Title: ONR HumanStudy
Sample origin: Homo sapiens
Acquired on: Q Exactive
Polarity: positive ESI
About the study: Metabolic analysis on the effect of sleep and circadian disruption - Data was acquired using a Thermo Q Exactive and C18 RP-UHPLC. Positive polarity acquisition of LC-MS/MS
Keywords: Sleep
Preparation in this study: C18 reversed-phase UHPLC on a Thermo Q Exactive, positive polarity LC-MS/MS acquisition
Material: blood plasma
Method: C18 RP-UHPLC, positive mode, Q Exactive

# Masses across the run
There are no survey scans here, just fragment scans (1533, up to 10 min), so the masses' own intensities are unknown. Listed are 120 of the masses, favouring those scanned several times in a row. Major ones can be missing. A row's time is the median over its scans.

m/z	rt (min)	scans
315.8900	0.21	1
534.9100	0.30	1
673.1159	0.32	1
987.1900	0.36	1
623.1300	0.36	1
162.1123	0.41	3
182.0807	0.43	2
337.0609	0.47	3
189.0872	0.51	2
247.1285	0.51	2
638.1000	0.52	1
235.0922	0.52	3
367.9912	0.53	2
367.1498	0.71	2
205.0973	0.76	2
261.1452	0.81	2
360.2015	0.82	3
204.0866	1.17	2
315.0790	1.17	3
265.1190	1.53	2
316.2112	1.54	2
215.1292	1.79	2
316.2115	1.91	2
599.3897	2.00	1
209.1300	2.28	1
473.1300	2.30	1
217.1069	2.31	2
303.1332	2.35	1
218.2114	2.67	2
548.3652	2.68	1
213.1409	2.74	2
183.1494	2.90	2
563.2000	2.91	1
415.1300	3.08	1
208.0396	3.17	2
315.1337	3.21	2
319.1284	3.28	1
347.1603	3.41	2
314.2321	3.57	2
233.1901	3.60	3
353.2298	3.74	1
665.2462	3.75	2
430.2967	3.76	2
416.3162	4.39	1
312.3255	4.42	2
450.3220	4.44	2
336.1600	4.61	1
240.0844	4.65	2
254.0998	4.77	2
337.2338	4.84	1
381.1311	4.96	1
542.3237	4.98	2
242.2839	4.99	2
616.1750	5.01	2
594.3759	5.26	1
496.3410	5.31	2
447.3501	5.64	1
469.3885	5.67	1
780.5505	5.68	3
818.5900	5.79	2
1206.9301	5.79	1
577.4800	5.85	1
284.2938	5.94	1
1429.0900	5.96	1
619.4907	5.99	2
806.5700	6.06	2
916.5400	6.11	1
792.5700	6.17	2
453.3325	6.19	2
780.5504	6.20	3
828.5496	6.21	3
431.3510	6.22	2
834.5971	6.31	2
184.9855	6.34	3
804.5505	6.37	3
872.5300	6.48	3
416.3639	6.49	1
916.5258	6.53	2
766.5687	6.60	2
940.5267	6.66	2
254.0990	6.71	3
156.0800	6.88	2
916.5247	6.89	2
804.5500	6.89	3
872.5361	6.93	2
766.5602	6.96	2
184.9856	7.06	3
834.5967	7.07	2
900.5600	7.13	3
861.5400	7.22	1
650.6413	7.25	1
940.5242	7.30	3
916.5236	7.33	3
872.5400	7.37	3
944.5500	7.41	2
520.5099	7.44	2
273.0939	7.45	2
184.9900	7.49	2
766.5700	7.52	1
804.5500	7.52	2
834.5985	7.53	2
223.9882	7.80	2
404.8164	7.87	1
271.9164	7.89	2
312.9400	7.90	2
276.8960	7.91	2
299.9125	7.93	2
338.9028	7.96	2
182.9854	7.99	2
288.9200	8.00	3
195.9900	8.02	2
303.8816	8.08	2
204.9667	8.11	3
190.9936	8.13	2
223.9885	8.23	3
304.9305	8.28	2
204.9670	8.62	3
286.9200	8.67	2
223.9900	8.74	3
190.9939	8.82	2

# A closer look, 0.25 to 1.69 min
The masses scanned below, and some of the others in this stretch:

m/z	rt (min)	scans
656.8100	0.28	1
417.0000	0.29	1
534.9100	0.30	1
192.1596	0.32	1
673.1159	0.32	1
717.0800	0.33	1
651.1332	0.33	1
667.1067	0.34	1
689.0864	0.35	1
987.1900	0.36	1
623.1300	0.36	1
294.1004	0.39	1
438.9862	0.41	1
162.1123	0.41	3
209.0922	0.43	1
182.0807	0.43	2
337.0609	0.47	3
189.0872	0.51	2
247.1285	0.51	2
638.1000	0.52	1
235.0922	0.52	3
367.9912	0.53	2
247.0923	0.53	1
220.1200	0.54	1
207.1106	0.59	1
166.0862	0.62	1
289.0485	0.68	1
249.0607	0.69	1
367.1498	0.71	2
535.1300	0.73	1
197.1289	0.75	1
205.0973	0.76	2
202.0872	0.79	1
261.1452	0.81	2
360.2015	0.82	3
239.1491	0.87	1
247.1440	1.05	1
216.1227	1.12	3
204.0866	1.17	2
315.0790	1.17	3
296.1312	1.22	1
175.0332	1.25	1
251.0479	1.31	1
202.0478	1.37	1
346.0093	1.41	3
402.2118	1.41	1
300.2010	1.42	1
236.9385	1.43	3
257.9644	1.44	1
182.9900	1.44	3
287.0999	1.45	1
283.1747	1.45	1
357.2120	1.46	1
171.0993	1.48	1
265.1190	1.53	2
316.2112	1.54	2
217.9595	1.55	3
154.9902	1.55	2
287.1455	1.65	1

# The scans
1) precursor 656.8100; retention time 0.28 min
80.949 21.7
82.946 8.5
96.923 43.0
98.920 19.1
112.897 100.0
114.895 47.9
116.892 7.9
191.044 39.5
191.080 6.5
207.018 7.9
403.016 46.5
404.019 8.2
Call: Likely inorganic or metal-containing ion.

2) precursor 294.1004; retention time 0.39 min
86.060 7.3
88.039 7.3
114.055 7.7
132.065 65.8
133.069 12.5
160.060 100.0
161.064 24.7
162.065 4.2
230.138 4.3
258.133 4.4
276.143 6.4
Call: Likely EDTA, O=C(O)CN(CCN(CC(=O)O)CC(=O)O)CC(=O)O (C10H16N2O8, [M+H]+). The selected precursor is its M+1 isotope peak.

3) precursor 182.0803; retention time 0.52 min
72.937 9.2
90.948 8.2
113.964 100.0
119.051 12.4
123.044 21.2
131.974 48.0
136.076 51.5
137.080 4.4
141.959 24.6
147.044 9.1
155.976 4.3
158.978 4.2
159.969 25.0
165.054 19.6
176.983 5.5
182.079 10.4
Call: Composition C9H12NO3+; not identified further. Much of the strong signal is not assigned to this ion.

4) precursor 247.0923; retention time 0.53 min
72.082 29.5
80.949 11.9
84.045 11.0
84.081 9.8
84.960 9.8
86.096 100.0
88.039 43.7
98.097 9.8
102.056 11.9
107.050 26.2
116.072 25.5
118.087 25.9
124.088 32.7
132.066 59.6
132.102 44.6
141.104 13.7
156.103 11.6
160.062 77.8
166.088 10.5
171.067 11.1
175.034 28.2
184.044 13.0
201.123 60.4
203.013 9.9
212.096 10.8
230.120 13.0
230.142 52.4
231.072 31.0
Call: Ion C9H15N2O6+, likely [M+H]+ of C9H14N2O6; structure open.
Peak formulas, by exact mass:
  175.034 C5H7N2O5+ loss of C4H8O
  132.102 C6H14NO2+
  132.066 C5H10NO3+
  118.087 C5H12NO2+
  116.072 C5H10NO2+
  102.056 C4H8NO2+
  98.097 C6H12N+
  88.039 C3H6NO2+
  86.096 C5H12N+
  84.081 C5H10N+
  84.045 C4H6NO+
  72.082 C4H10N+

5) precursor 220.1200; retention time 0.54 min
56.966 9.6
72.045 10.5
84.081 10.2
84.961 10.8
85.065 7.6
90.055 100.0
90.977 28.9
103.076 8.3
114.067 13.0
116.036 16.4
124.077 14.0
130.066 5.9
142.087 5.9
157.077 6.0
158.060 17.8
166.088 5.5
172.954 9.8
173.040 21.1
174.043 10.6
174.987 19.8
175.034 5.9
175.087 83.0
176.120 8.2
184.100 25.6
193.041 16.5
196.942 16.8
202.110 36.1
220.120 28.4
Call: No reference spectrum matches. Formula: undetermined. Losses from the precursor: H2O to 202.110, 2 H2O to 184.100. Fragments with one fitting formula: 142.087 C7H12NO2+, 84.081 C5H10N+, 72.045 C3H6NO+.

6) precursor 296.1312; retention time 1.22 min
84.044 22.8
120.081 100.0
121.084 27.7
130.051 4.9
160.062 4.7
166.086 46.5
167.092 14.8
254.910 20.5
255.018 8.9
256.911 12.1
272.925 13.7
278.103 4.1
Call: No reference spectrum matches. Formula: undetermined. Fragments with one fitting formula: 120.081 C8H10N+, 84.044 C4H6NO+. Often a marker: 120.081 (phenylalanine immonium), 84.044 (glutamate or glutamine fragment); isomers are possible.

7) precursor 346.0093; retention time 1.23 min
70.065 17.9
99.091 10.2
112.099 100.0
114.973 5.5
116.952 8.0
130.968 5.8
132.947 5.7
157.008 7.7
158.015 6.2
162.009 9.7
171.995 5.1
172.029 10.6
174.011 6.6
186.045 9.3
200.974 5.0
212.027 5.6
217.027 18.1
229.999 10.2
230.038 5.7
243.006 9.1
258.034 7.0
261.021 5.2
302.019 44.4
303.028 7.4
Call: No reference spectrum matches. Formula: undetermined. Losses from the precursor: CO2 to 302.019. Fragments with one fitting formula: 99.091 C5H11N2+, 70.065 C4H8N+. Often a marker: 70.065 (proline immonium); isomers are possible.

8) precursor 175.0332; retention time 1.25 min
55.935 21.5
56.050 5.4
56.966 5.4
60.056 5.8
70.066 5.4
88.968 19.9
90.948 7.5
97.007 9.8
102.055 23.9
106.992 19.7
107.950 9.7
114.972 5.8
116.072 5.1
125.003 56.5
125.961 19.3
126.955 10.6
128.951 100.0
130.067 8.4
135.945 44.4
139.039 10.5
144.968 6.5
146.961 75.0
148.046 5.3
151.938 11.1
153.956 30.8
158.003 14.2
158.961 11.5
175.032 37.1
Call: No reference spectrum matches. Formula: undetermined.

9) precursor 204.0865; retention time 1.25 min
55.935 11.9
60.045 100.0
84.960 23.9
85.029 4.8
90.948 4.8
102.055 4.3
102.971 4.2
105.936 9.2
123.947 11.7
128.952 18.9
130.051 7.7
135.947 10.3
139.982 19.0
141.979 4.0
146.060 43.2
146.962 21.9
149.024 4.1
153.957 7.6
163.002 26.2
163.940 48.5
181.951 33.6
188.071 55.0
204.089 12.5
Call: Tentative composition C8H14NO5+. This spectrum alone may not be enough to confirm it. Much of the strong signal is not assigned to this ion.

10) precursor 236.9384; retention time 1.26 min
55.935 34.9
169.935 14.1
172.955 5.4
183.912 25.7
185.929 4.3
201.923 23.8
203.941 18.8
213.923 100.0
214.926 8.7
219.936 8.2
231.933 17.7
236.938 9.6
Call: Likely inorganic or metal-containing ion.

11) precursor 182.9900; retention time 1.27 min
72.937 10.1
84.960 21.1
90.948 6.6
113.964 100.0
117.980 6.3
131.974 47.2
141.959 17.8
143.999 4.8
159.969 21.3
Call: Likely inorganic or metal-containing ion.

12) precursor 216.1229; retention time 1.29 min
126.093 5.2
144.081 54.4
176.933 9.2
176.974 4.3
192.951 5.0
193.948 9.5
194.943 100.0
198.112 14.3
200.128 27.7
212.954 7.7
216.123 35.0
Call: Tentative composition C10H18NO4+.

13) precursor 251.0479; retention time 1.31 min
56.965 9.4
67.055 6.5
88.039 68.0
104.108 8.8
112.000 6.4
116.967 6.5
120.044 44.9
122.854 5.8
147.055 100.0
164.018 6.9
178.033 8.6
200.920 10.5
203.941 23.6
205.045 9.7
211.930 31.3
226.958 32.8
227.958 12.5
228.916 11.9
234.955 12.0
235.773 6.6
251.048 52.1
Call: Tentative composition C11H11N2O3S+.
Peak formulas, by exact mass:
  251.048 C11H11N2O3S+ precursor
  178.033 C9H8NOS+ loss of C2H3NO2
  147.055 C8H7N2O+
  120.044 C7H6NO+
  88.039 C3H6NO2+
  67.055 C5H7+
Structure candidates for C11H10N2O3S [M+H]+, most likely first:
  O=C(O)C1CSC(c2nc3ccccc3o2)N1 (in silico), p=0.09
  O=C(O)C1CSC2Nc3ccccc3C(=O)N21 (in silico), p=0.05
  none of these, p=0.86

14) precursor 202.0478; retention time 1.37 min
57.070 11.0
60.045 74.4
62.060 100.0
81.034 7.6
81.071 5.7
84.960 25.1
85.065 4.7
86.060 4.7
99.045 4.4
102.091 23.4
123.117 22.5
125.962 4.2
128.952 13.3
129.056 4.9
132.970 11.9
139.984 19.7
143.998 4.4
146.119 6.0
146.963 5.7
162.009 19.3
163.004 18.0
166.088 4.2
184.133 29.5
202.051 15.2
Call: Tentative composition C9H9NNaO3+. Another ion of the same compound would help confirm this.

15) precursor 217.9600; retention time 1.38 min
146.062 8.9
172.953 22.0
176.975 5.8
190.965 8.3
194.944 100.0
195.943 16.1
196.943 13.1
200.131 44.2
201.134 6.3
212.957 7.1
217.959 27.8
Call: Likely inorganic or metal-containing ion.

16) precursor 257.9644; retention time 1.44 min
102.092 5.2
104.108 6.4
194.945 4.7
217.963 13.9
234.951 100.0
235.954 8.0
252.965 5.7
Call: Likely inorganic or metal-containing ion.

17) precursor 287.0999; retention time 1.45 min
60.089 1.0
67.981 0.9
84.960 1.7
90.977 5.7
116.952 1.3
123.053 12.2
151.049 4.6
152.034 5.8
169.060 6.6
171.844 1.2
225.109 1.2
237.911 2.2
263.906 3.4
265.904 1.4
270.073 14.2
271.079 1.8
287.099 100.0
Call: Likely Phenylacetylglutamine, NC(=O)CCC(NC(=O)Cc1ccccc1)C(=O)O (C13H16N2O4, [M+Na]+). This scan alone may not settle the call.
Peak formulas, by exact mass:
  287.099 C13H16N2NaO4+ precursor
  270.073 C13H13NNaO4+ loss of NH3
  169.060 C7H9N2O3+
  152.034 C7H6NO3+
  151.049 C7H7N2O2+
  123.053 C4H8N2NaO+
Structure candidates for C13H16N2O4 [M+Na]+, most likely first:
  Phenylacetylglutamine, NC(=O)CCC(NC(=O)Cc1ccccc1)C(=O)O, p=0.89
  none of these, p=0.11

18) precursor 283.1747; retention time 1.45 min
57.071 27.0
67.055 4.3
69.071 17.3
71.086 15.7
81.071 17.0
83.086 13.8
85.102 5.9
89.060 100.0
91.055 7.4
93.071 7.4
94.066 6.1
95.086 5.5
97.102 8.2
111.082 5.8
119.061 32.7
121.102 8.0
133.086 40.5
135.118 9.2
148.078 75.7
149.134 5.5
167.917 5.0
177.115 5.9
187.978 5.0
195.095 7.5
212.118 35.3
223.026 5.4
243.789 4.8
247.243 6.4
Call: Likely Hexaethylene glycol, OCCOCCOCCOCCOCCOCCO (C12H26O7, [M+H]+). This scan alone may not settle the call.
Peak formulas, by exact mass:
  133.086 C6H13O3+ (piece *CCOCCOCCO)
  97.102 C7H13+
  95.086 C7H11+
  93.071 C7H9+
  91.055 C7H7+
  89.060 C4H9O2+ (piece *CCOCCO)
  85.102 C6H13+
  83.086 C6H11+
  81.071 C6H9+
  71.086 C5H11+
  69.071 C5H9+
  67.055 C5H7+
  57.071 C4H9+
Structure candidates for C12H26O7 [M+H]+, most likely first:
  Hexaethylene glycol, OCCOCCOCCOCCOCCOCCO, p=0.78
  none of these, p=0.22

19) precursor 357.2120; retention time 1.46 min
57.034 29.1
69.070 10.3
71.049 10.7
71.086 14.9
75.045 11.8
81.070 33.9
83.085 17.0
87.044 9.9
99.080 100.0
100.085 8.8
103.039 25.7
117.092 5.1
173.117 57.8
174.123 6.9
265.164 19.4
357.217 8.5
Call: [M+H]+ of C15H32O9; best candidate, uncertain: CCC(COCC(O)CO)(COCC(O)CO)COCC(O)CO.
Peak formulas, by exact mass:
  265.164 C12H25O6+ loss of C3H8O3
  173.117 C9H17O3+
  103.039 C4H7O3+
  99.080 C6H11O+
  87.044 C4H7O2+
  83.085 C6H11+
  81.070 C6H9+
  75.045 C3H7O2+
  71.086 C5H11+
  71.049 C4H7O+
  69.070 C5H9+
  57.034 C3H5O+
Structure candidates for C15H32O9 [M+H]+, most likely first:
  CCC(COCC(O)CO)(COCC(O)CO)COCC(O)CO, p=0.54
  3-[5,6-bis(2,3-dihydroxypropoxy)hexoxy]propane-1,2-diol, OCC(O)COCCCCC(COCC(O)CO)OCC(O)CO, p=0.04
  CCC(COC(CO)CO)(COC(CO)CO)COC(CO)CO (in silico), p=0.04
  none of these, p=0.38

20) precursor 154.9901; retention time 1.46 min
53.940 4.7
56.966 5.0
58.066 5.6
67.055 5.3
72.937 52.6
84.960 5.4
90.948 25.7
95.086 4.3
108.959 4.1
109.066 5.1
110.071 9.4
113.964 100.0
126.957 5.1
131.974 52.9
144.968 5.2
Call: Likely inorganic or metal-containing ion.

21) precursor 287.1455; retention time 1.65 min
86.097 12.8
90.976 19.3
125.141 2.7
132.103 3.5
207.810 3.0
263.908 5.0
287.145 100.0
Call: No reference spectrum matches. Formula: undetermined. Fragments with one fitting formula: 86.097 C5H12N+. Often a marker: 86.097 (leucine or isoleucine immonium); isomers are possible.

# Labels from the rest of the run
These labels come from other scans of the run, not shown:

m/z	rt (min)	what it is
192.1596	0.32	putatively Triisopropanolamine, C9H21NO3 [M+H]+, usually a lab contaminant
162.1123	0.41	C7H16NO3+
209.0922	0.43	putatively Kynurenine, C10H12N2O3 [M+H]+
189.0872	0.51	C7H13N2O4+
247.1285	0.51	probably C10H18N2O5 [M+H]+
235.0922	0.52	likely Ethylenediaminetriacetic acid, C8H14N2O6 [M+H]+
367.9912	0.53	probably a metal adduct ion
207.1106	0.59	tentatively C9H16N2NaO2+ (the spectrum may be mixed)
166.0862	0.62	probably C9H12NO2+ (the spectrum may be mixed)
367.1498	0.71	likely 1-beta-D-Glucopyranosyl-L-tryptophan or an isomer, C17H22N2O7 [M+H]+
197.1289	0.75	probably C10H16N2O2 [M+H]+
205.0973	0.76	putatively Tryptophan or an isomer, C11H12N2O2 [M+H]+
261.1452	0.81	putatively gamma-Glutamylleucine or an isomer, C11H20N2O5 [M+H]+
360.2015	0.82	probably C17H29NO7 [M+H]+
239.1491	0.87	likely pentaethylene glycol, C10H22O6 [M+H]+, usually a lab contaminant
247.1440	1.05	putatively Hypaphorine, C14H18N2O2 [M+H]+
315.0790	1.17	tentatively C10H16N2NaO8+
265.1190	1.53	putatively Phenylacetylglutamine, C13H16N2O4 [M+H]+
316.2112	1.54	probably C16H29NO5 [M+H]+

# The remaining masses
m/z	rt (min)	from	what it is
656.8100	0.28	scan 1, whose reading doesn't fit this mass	no label
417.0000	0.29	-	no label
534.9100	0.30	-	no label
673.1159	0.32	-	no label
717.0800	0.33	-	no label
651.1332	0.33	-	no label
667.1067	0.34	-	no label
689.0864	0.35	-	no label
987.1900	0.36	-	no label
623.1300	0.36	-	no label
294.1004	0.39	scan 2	perhaps an isotope peak of C10H17N2O8+
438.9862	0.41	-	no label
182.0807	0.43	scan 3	probably C9H12NO3+ (the spectrum may be mixed)
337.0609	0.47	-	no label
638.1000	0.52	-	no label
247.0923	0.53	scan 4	probably C9H14N2O6 [M+H]+
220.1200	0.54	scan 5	no label
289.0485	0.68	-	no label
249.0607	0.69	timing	probably [M+2Na-H]+ of the molecule that gives 205.0973 (putatively Tryptophan or an isomer)
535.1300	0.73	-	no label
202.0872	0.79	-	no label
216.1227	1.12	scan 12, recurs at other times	tentatively C10H18NO4+ (perhaps background, or a peak's tail)
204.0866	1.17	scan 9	tentatively C8H14NO5+ (the spectrum may be mixed)
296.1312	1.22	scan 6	no label
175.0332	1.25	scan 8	no label
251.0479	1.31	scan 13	tentatively C11H11N2O3S+
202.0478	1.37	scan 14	tentatively C9H9NNaO3+
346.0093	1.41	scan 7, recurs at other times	no label (perhaps background, or a peak's tail)
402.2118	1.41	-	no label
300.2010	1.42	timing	probably [M+NH4]+ of the molecule that gives 283.1747 (likely Hexaethylene glycol), usually a lab contaminant
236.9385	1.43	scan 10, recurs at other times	probably an inorganic or metal-containing ion (perhaps background, or a peak's tail)
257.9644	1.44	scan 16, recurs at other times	probably an inorganic or metal-containing ion (perhaps background, or a peak's tail)
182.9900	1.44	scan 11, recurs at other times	probably an inorganic or metal-containing ion (perhaps background, or a peak's tail)
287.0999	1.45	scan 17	likely Phenylacetylglutamine, C13H16N2O4 [M+Na]+
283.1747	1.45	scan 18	likely Hexaethylene glycol, C12H26O7 [M+H]+, usually a lab contaminant
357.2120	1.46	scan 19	tentatively CCC(COCC(O)CO)(COCC(O)CO)COCC(O)CO, C15H32O9 [M+H]+, usually a lab contaminant
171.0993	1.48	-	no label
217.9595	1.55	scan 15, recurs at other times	probably an inorganic or metal-containing ion (perhaps background, or a peak's tail)
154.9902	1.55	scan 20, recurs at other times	probably an inorganic or metal-containing ion (perhaps background, or a peak's tail)
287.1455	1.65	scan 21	no label

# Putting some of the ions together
- At 0.76 min, 2 masses probably come from one molecule, putatively Tryptophan or an isomer (C11H12N2O2): 205.0973 [M+H]+ and 249.0607 [M+2Na-H]+.
- At 1.45 min, 2 masses probably come from one molecule, likely Hexaethylene glycol (C12H26O7), usually a lab contaminant: 283.1747 [M+H]+ and 300.2010 [M+NH4]+.